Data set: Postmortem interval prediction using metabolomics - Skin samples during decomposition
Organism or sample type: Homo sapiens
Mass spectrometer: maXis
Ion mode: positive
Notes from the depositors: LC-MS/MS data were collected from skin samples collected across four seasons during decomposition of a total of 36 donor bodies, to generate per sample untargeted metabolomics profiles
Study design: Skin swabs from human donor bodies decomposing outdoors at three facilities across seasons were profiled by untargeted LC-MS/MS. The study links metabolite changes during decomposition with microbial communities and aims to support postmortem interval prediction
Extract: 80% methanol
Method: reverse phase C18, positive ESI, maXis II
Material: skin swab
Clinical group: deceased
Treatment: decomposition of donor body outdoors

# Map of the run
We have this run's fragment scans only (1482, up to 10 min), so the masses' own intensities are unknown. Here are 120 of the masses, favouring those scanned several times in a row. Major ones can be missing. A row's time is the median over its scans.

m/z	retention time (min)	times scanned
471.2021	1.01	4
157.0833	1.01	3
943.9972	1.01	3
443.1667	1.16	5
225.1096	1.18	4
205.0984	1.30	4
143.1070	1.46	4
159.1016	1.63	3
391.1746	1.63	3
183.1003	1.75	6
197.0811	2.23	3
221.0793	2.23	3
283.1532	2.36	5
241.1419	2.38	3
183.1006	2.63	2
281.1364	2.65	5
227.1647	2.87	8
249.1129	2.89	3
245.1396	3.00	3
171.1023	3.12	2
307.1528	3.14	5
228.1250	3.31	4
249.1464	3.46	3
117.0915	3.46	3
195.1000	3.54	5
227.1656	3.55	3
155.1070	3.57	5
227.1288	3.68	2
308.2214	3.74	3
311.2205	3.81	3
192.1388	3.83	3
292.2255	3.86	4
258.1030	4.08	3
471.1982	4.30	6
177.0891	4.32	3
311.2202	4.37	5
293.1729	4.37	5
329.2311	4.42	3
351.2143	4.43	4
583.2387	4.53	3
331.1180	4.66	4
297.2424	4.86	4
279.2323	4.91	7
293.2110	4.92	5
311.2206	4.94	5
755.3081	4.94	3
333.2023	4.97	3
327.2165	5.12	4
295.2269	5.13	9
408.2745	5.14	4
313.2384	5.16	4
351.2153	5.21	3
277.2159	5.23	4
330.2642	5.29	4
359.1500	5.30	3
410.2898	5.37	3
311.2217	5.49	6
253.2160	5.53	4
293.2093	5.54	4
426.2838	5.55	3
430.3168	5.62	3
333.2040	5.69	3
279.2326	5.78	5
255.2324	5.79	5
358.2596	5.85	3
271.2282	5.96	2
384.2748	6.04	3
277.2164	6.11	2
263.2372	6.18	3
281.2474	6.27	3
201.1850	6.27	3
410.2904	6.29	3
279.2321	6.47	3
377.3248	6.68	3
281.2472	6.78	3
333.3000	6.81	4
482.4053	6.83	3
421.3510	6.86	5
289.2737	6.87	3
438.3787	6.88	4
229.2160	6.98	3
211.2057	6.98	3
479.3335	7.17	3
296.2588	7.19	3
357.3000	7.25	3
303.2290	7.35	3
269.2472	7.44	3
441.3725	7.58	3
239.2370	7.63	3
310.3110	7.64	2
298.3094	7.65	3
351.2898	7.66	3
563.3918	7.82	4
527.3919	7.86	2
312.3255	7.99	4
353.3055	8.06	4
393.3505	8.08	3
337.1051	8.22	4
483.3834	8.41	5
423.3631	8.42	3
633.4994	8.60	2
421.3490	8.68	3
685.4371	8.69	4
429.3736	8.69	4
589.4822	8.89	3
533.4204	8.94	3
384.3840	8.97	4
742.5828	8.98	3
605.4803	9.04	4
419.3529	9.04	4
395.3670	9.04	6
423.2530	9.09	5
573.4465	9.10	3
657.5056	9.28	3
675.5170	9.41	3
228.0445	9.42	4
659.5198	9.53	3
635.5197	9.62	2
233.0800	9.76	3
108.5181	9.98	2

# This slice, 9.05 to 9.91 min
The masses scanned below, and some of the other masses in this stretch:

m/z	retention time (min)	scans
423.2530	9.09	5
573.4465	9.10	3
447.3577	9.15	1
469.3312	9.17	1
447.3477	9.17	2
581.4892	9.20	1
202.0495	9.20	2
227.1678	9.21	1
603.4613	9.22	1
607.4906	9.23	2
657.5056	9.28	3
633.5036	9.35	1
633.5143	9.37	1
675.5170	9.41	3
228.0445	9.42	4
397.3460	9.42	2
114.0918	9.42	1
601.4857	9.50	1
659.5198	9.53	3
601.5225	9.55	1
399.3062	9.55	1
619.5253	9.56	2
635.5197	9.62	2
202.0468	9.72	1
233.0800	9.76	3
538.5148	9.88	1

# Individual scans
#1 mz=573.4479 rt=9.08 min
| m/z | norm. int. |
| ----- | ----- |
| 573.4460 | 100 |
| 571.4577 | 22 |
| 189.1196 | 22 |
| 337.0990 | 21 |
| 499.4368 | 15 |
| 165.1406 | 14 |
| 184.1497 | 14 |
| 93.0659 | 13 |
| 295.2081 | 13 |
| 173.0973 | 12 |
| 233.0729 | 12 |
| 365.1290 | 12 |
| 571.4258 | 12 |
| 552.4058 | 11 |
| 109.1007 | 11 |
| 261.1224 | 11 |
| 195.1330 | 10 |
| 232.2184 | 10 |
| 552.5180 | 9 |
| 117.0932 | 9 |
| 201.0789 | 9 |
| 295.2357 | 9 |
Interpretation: Tentative composition C34H62NaO5+. This ion alone may not settle the call.

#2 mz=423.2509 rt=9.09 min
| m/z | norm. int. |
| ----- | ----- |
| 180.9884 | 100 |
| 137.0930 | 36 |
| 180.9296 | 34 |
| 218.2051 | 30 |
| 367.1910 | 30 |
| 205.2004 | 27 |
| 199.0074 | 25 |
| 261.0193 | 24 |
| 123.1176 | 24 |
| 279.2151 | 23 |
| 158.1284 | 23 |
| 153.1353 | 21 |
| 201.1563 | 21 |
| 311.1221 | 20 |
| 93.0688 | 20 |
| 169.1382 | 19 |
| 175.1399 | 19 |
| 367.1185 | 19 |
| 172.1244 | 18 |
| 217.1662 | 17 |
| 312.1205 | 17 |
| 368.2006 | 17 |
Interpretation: Tentative composition C20H40O7P+. This scan alone may not settle the call.

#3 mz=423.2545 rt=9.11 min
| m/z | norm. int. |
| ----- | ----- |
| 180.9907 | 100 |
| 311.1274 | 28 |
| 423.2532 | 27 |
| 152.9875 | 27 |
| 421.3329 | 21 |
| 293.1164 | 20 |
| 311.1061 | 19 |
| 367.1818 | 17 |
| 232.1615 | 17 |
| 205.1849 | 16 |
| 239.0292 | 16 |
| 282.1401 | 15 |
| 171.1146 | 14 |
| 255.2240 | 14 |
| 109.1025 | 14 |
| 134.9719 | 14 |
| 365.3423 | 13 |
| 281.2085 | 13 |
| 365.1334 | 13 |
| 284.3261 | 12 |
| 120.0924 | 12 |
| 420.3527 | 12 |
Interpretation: Tentative composition C20H40O7P+. This scan alone may not settle the call.

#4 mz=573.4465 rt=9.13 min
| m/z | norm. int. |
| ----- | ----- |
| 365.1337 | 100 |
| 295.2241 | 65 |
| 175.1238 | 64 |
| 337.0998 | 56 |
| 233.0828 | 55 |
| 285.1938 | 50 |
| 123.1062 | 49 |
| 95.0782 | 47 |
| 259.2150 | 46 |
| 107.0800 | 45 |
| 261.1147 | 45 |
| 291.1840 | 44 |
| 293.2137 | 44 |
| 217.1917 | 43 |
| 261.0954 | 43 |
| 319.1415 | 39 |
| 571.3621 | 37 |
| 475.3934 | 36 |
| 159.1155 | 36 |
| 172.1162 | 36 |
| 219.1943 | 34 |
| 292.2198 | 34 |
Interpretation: Tentative composition C34H62NaO5+. This ion alone may not settle the call.

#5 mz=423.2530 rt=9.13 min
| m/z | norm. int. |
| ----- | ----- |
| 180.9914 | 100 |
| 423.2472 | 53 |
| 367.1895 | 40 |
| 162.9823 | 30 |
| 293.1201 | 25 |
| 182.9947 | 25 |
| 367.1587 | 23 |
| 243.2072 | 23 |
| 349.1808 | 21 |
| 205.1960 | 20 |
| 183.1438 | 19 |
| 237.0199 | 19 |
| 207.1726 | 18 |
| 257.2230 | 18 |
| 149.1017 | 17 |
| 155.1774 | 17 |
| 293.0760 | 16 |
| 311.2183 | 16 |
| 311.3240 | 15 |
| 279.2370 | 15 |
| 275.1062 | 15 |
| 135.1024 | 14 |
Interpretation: Tentative composition C20H40O7P+. This scan alone may not settle the call.

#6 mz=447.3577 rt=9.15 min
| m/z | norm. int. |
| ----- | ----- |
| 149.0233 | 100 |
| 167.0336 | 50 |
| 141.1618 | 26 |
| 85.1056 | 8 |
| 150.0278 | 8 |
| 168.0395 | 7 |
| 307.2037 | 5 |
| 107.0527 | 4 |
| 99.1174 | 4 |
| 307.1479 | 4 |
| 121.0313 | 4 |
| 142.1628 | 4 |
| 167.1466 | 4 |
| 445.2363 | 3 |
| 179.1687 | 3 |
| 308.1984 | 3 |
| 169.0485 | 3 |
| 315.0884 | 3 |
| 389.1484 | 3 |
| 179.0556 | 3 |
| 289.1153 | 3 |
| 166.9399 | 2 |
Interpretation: Tentative composition C30H48NaO+. This ion alone may not settle the call. Much of the strong signal is not assigned to this ion.

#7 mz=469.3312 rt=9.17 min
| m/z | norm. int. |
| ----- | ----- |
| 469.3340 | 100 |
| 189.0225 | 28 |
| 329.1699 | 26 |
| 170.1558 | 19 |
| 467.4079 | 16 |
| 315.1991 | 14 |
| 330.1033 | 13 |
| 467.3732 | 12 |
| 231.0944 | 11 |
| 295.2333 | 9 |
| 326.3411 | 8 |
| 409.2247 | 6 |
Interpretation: Tentative composition C28H46NaO4+. This ion alone may not settle the call.

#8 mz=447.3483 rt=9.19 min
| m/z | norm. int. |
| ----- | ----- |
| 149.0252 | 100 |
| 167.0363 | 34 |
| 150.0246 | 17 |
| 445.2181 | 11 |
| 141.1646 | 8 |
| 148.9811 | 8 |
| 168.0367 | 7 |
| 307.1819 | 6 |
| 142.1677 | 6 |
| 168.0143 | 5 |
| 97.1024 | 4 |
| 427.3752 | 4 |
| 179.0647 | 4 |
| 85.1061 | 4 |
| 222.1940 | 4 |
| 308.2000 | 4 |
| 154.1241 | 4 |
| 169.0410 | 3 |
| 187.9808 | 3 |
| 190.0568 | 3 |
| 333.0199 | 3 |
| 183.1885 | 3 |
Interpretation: Tentative composition C28H47O4+. This scan alone may not settle the call. Much of the strong signal is not assigned to this ion.

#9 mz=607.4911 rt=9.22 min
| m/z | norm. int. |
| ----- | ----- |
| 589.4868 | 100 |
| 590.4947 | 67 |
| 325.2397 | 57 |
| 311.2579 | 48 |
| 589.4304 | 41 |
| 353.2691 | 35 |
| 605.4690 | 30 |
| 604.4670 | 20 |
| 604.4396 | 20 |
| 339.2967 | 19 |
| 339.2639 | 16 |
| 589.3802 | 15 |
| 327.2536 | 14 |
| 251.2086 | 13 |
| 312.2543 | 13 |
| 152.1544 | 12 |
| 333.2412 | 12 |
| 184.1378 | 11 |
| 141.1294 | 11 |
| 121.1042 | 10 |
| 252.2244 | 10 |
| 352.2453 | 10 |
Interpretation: Tentative composition C37H67O6+.
Assigned peaks:
- 311.2579: C19H35O3+
- 325.2397: C19H33O4+
- 327.2536: C19H35O4+
- 333.2412: C21H33O3+
- 353.2691: C21H37O4+
- 589.4868: C37H65O5+ loss of H2O

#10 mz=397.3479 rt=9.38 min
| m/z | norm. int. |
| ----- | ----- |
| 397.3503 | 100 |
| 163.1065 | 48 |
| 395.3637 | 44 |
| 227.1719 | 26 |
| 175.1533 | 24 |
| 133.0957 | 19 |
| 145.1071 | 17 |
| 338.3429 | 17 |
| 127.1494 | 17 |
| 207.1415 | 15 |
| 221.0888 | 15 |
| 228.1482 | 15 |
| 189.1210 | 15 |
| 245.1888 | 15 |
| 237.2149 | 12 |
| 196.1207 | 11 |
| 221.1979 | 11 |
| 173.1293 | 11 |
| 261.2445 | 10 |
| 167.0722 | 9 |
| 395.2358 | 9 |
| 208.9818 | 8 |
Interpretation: Tentative composition C28H45O+. This scan alone may not settle the call. Much of the strong signal is not assigned to this ion.

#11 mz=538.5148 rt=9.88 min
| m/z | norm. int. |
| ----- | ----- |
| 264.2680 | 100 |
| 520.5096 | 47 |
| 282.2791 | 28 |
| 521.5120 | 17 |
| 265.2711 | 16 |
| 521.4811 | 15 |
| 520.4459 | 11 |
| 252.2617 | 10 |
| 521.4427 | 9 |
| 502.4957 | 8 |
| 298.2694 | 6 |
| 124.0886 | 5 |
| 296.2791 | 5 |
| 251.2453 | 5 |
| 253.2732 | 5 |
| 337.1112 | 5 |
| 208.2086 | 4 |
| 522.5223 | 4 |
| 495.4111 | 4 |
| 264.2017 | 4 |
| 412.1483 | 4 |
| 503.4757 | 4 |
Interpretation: ceramide; Cer 18:1;O2/16:0; C34H67NO3; [M+H]+.
Assigned peaks:
- 264.2680: C18H34N+
- 282.2791: C18H36NO+
- 502.4957: C34H64NO+ loss of 2 H2O
- 520.5096: C34H66NO2+ loss of H2O

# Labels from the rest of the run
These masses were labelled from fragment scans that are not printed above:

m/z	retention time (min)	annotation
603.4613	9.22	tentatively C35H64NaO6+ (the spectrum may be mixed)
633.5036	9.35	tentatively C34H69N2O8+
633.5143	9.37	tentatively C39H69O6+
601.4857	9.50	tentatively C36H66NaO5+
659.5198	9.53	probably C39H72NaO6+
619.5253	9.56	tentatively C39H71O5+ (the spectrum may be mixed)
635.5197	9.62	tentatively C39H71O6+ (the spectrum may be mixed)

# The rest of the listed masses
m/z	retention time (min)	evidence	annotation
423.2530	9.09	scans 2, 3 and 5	tentatively C20H40O7P+
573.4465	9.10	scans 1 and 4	tentatively C34H62NaO5+
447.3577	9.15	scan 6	tentatively C30H48NaO+ (the spectrum may be mixed)
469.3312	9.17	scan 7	tentatively C28H46NaO4+
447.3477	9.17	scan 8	tentatively C28H47O4+ (the spectrum may be mixed)
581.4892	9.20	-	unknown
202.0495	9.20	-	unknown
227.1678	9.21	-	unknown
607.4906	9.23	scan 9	tentatively C37H67O6+
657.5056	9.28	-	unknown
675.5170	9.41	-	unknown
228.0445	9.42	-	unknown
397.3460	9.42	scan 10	tentatively C28H45O+ (the spectrum may be mixed)
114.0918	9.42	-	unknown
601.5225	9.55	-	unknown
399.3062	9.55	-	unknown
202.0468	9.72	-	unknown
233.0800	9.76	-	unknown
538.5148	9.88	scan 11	Cer 18:1;O2/16:0, C34H67NO3 [M+H]+